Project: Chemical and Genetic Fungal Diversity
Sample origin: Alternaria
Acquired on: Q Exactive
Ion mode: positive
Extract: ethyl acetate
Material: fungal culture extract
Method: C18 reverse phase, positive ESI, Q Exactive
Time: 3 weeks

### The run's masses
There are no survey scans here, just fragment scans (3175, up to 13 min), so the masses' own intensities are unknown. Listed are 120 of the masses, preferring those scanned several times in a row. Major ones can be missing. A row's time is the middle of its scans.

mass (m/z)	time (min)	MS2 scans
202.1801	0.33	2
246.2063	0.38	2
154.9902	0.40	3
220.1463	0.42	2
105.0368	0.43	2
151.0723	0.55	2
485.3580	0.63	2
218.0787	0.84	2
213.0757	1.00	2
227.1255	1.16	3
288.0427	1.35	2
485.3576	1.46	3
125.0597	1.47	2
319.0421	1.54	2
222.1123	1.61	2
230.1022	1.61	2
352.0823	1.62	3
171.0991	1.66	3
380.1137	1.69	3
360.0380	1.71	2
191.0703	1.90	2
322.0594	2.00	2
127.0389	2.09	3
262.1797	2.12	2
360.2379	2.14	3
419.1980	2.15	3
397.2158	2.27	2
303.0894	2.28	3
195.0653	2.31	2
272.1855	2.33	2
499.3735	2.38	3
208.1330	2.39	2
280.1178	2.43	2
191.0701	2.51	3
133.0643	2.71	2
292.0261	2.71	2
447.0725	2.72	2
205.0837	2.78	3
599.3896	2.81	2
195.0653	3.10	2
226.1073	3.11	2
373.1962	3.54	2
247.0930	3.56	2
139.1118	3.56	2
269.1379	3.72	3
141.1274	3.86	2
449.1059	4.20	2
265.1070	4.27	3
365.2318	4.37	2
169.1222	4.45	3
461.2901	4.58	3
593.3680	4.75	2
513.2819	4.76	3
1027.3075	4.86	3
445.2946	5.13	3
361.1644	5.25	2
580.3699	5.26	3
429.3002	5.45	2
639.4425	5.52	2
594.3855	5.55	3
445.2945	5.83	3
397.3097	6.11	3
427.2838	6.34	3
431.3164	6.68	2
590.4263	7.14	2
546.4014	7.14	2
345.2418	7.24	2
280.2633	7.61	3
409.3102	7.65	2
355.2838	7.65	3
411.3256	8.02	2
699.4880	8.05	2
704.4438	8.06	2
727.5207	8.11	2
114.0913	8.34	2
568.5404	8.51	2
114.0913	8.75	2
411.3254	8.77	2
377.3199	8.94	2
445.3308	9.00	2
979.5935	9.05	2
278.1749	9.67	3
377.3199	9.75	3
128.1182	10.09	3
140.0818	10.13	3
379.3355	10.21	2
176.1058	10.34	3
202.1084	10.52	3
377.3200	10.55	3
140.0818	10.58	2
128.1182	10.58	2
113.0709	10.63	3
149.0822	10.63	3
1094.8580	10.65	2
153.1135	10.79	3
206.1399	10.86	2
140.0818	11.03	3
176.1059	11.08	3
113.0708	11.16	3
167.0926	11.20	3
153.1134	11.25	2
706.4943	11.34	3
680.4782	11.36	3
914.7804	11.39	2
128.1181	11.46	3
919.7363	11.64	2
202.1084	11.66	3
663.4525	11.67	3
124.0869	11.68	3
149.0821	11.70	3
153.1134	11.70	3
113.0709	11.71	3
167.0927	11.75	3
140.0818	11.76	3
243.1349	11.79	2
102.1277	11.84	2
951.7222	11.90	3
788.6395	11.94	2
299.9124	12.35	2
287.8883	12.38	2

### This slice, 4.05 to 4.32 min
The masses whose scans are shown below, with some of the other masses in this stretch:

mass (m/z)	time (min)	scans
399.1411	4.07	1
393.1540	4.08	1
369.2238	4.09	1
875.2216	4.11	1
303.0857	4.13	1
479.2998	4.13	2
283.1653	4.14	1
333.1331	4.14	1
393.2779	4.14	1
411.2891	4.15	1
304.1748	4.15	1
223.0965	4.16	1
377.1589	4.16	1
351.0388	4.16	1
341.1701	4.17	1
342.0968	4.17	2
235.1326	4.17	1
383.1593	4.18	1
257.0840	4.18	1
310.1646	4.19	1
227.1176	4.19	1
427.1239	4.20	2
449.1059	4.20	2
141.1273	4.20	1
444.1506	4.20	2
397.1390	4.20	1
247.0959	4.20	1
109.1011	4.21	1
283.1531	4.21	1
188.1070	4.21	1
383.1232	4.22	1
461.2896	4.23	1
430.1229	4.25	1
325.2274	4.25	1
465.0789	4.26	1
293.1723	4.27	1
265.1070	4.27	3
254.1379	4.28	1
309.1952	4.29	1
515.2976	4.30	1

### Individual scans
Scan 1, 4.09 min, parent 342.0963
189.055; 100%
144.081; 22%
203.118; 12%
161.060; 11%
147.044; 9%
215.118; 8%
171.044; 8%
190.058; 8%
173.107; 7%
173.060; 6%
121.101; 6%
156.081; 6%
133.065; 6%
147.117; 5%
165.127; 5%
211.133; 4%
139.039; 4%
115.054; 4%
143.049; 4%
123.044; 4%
Ion C18H16NO6+, likely [M+H]+ of C18H15NO6; structure open. (p = 0.85). Likely class: Benzene and substituted derivatives.
Assigned peaks: m/z 133.065 C9H9O+; m/z 144.081 C10H10N+; m/z 147.044 C9H7O2+; m/z 156.081 C11H10N+; m/z 161.060 C10H9O2+; m/z 171.044 C11H7O2+; m/z 173.060 C11H9O2+; m/z 189.055 C11H9O3+
Candidates for C18H15NO6 [M+H]+, with the chance of each: O=C(C=CC=Cc1ccc(O)c(O)c1)Nc1ccc(O)cc1C(=O)O (in silico): 15%; O=C(C=CC=Cc1ccc(O)c(O)c1)Nc1cc(O)ccc1C(=O)O (in silico): 3%; none of these: 82%

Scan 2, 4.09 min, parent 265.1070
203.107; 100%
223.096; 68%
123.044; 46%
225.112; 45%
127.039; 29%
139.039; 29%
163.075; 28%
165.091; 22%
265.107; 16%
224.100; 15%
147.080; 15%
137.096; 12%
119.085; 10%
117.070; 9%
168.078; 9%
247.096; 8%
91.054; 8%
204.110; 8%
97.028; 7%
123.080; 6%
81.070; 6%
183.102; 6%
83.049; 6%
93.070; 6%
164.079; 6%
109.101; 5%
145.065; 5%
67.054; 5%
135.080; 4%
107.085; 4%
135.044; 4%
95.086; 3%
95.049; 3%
Ion formula C14H17O5+; adduct and structure open. (p = 0.93).
Assigned peaks: m/z 67.054 C5H7+; m/z 81.070 C6H9+; m/z 83.049 C5H7O+; m/z 91.054 C7H7+; m/z 93.070 C7H9+; m/z 97.028 C5H5O2+; m/z 107.085 C8H11+; m/z 109.101 C8H13+; m/z 117.070 C9H9+; m/z 119.085 C9H11+; m/z 123.044 C7H7O2+; m/z 123.080 C8H11O+; m/z 127.039 C6H7O3+; m/z 135.080 C9H11O+; m/z 137.096 C9H13O+; m/z 139.039 C7H7O3+; m/z 145.065 C10H9O+; m/z 147.080 C10H11O+; m/z 163.075 C10H11O2+; m/z 165.091 C10H13O2+; m/z 183.102 C10H15O3+ (C4H2O2 lost); m/z 203.107 C13H15O2+ (CH2O3 lost); m/z 223.096 C12H15O4+ (C2H2O lost); m/z 247.096 C14H15O4+ (H2O lost); m/z 265.107 precursor

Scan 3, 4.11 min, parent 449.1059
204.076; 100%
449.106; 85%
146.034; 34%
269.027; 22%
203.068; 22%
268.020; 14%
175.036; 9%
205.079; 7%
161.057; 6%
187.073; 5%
Ion C20H26NaO6S2+, likely [M+Na]+ of C20H26O6S2; structure open. (p = 0.73).
Assigned peaks: m/z 146.034 C7H7NaO2+•; m/z 161.057 C8H10NaO2+; m/z 175.036 C8H8NaO3+; m/z 187.073 C10H12NaO2+; m/z 203.068 C10H12NaO3+; m/z 204.076 C10H13NaO3+•; m/z 268.020 C10H13NaO3S2+•; m/z 269.027 C10H14NaO3S2+; m/z 449.106 precursor

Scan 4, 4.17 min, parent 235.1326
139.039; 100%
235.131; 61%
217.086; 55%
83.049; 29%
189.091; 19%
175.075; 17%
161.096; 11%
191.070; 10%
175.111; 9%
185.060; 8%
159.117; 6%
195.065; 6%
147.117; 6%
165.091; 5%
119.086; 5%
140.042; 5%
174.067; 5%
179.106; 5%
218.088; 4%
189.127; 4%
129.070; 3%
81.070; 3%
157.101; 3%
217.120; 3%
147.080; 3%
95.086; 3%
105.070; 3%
Losses from the precursor: C2H6O to 189.091. Low-mass fragments fit 159.117 C12H15+, 147.117 C11H15+, 139.039 C7H7O3+, 119.086 C9H11+, 83.049 C5H7O+.

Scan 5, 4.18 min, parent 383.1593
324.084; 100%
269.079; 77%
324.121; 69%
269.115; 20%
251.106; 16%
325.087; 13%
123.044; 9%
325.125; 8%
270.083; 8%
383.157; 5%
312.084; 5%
Ion formula probably C21H23N2O5+. This scan alone may not settle the call.

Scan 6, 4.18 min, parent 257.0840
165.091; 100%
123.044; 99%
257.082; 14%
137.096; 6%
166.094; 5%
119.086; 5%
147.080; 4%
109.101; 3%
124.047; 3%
Ion formula probably C12H17O4S+. (p = 0.65).
Assigned peaks: m/z 119.086 C9H11+; m/z 123.044 C7H7O2+; m/z 137.096 C9H13O+; m/z 165.091 C10H13O2+ (C2H4O2S lost); m/z 257.082 precursor

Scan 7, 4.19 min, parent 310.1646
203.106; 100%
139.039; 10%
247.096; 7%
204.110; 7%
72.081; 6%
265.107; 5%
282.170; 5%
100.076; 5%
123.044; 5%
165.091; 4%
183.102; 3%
Ion C16H24NO5+, likely [M+NH4]+ of C16H20O5; structure open. (p = 0.82).
Assigned peaks: m/z 123.044 C7H7O2+; m/z 139.039 C7H7O3+; m/z 203.106 C13H15O2+; m/z 247.096 C14H15O4+; m/z 265.107 C14H17O5+ (C2H7N lost); m/z 282.170 C15H24NO4+ (CO lost)

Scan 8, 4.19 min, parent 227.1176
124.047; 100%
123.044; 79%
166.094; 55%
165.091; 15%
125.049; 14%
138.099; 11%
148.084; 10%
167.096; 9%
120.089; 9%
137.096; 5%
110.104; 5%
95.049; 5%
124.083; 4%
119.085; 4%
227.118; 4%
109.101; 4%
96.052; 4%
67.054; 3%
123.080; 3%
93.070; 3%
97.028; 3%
Ion formula probably C14H15N2O+. This ion alone may not settle the call. Much of the strong signal is not assigned to this ion.

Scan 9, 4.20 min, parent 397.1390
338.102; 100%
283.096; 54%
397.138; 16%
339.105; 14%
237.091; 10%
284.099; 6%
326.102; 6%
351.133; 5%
Ion formula probably C21H21N2O6+. (p = 0.69).
Assigned peaks: m/z 237.091 C16H13O2+; m/z 283.096 C17H15O4+; m/z 326.102 C18H16NO5+ (C3H5NO lost); m/z 338.102 C19H16NO5+ (C2H5NO lost); m/z 351.133 C20H19N2O4+ (CH2O2 lost); m/z 397.138 precursor

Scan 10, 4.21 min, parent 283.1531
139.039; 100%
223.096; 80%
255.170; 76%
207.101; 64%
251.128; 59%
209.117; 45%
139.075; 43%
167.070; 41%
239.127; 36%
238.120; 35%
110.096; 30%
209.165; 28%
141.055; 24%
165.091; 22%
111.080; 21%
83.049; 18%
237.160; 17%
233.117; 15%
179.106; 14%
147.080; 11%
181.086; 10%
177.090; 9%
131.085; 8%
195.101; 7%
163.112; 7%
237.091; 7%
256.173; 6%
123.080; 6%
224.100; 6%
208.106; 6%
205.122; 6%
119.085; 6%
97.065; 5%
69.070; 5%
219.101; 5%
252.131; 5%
Losses from the precursor: CH4O to 251.128. Low-mass fragments fit 163.112 C11H15O+, 141.055 C7H9O3+, 139.075 C8H11O2+, 139.039 C7H7O3+, 131.085 C10H11+, 123.080 C8H11O+, 119.085 C9H11+, 111.080 C7H11O+, 110.096 C7H12N+, 97.065 C6H9O+, 83.049 C5H7O+, 69.070 C5H9+.

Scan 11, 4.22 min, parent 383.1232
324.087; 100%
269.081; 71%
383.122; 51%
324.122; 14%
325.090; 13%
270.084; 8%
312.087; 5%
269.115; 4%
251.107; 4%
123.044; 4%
Ion formula probably C20H19N2O6+. This ion alone may not settle the call. (p = 0.57).
Assigned peaks: m/z 269.081 C16H13O4+; m/z 312.087 C17H14NO5+ (C3H5NO lost); m/z 324.087 C18H14NO5+ (C2H5NO lost); m/z 324.122 C19H18NO4+ (CHNO2 lost); m/z 383.122 precursor

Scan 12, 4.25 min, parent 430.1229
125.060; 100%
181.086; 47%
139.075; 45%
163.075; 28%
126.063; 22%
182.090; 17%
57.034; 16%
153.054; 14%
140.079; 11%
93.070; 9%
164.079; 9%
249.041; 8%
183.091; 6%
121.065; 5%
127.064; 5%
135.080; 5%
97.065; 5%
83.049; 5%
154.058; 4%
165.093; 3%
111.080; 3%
Low-mass fragments fit 153.054 C8H9O3+, 139.075 C8H11O2+, 135.080 C9H11O+, 125.060 C7H9O2+, 121.065 C8H9O+, 97.065 C6H9O+, 93.070 C7H9+, 83.049 C5H7O+, 57.034 C3H5O+.

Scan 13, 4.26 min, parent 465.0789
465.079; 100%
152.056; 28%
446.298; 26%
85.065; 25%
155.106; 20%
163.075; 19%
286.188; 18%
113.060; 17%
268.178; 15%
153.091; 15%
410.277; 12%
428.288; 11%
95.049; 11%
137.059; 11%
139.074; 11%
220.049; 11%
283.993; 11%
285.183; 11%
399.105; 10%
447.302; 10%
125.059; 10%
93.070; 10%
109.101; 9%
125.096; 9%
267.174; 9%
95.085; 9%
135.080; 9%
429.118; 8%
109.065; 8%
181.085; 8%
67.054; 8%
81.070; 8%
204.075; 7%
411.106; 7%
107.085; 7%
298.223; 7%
Appears at about the same time as scan 3, and the two masses fit one molecule, C20H26O6S2, as [M+Na]+ there and [M+K]+ here. From this scan alone: Low-mass fragments fit 155.106 C9H15O2+, 153.091 C9H13O2+, 135.080 C9H11O+, 125.096 C8H13O+, 125.059 C7H9O2+, 113.060 C6H9O2+, 109.101 C8H13+, 109.065 C7H9O+, 107.085 C8H11+, 95.085 C7H11+, 95.049 C6H7O+, 93.070 C7H9+, 85.065 C5H9O+, 81.070 C6H9+, 67.054 C5H7+.

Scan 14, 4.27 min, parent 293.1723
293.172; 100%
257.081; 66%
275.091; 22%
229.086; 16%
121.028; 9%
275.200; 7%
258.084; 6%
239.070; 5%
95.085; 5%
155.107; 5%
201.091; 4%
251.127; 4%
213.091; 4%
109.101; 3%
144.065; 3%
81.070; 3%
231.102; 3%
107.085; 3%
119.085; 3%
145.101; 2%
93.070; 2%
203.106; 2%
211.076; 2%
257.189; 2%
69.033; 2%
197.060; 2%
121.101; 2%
Ion formula probably C15H26NaO4+.

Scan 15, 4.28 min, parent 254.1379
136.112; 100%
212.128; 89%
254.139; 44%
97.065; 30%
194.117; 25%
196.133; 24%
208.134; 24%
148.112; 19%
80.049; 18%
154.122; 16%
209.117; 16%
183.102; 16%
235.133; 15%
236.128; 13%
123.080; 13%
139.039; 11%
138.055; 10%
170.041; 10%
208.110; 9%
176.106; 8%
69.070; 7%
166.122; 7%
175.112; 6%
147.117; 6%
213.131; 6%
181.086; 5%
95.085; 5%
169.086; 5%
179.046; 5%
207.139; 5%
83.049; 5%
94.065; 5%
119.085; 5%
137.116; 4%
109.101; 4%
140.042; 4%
Ion C13H20NO4+, likely [M+H]+ of C13H19NO4; structure open. (p = 0.87).
Assigned peaks: m/z 69.070 C5H9+; m/z 80.049 C5H6N+; m/z 83.049 C5H7O+; m/z 94.065 C6H8N+; m/z 95.085 C7H11+; m/z 97.065 C6H9O+; m/z 119.085 C9H11+; m/z 123.080 C8H11O+; m/z 136.112 C9H14N+; m/z 138.055 C7H8NO2+; m/z 139.039 C7H7O3+; m/z 147.117 C11H15+; m/z 148.112 C10H14N+; m/z 154.122 C9H16NO+; m/z 166.122 C10H16NO+ (C3H4O3 lost); m/z 169.086 C9H13O3+ (C4H7NO lost); m/z 175.112 C12H15O+ (CH5NO3 lost); m/z 176.106 C11H14NO+ (C2H6O3 lost); m/z 181.086 C10H13O3+ (C3H7NO lost); m/z 183.102 C10H15O3+ (C3H5NO lost); m/z 194.117 C11H16NO2+ (C2H4O2 lost); m/z 196.133 C11H18NO2+ (C2H2O2 lost); m/z 208.134 C12H18NO2+ (CH2O2 lost); m/z 209.117 C12H17O3+ (CH3NO lost); m/z 212.128 C11H18NO3+ (C2H2O lost); m/z 236.128 C13H18NO3+ (H2O lost); m/z 254.139 precursor

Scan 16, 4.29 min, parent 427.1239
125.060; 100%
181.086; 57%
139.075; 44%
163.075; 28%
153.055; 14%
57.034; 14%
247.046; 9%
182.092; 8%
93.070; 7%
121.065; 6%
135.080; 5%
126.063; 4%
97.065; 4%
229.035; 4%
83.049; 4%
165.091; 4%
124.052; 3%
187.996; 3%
Elutes with scan 3, and the two masses fit one molecule, C20H26O6S2, as [M+Na]+ there and [M+H]+ here. That would make the ion C20H27O6S2+.
Assigned peaks: m/z 57.034 C3H5O+; m/z 93.070 C7H9+; m/z 97.065 C6H9O+; m/z 121.065 C8H9O+; m/z 125.060 C7H9O2+; m/z 135.080 C9H11O+; m/z 139.075 C8H11O2+; m/z 153.055 C8H9O3+; m/z 163.075 C10H11O2+; m/z 181.086 C10H13O3+; m/z 247.046 C10H15O3S2+

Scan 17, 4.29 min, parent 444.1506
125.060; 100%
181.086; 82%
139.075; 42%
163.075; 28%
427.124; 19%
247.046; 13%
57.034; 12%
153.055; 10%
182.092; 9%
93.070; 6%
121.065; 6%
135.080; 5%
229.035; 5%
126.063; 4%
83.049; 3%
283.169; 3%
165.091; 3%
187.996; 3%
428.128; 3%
Comes out with scan 3, and together they fit one molecule, C20H26O6S2, as [M+Na]+ there and [M+NH4]+ here. The ion is then C20H30NO6S2+.
Assigned peaks: m/z 57.034 C3H5O+; m/z 93.070 C7H9+; m/z 121.065 C8H9O+; m/z 125.060 C7H9O2+; m/z 135.080 C9H11O+; m/z 139.075 C8H11O2+; m/z 153.055 C8H9O3+; m/z 163.075 C10H11O2+; m/z 181.086 C10H13O3+; m/z 229.035 C10H13O2S2+; m/z 247.046 C10H15O3S2+; m/z 427.124 C20H27O6S2+ (NH3 lost)

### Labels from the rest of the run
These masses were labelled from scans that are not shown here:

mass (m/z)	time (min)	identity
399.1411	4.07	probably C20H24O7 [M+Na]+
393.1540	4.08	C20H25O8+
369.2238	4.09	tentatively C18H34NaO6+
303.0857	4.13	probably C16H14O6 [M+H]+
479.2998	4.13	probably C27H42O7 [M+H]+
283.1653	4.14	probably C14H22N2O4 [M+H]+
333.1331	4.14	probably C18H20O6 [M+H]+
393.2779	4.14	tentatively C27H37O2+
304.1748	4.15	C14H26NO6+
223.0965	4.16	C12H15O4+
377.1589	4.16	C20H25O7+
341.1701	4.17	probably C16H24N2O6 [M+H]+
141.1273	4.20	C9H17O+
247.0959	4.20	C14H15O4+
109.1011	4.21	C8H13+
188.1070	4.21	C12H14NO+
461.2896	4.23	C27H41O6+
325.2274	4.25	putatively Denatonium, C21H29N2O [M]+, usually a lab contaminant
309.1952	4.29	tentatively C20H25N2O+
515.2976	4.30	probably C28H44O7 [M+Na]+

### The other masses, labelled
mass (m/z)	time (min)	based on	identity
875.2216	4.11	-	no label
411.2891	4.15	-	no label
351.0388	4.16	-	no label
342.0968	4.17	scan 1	probably C18H15NO6 [M+H]+
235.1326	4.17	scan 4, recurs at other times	no label (perhaps background, or a peak's tail)
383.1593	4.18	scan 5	tentatively C21H23N2O5+
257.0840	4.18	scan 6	tentatively C12H17O4S+
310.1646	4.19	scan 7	probably C16H20O5 [M+NH4]+
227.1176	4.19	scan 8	tentatively C14H15N2O+ (the spectrum may be mixed)
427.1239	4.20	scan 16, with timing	probably [M+H]+ of the molecule that gives 449.1059 (C20H26O6S2)
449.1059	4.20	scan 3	probably C20H26O6S2 [M+Na]+
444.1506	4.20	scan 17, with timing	probably [M+NH4]+ of the molecule that gives 449.1059 (C20H26O6S2)
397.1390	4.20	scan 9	tentatively C21H21N2O6+
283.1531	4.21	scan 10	no label
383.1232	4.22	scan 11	tentatively C20H19N2O6+
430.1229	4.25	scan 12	no label
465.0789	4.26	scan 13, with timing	probably [M+K]+ of the molecule that gives 449.1059 (C20H26O6S2)
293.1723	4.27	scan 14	tentatively C15H26NaO4+
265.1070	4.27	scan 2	C14H17O5+
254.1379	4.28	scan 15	probably C13H19NO4 [M+H]+

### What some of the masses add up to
- At 4.20 min, 4 masses probably come from one molecule, C20H26O6S2: 449.1059 [M+Na]+, 427.1239 [M+H]+, 444.1506 [M+NH4]+ and 465.0789 [M+K]+.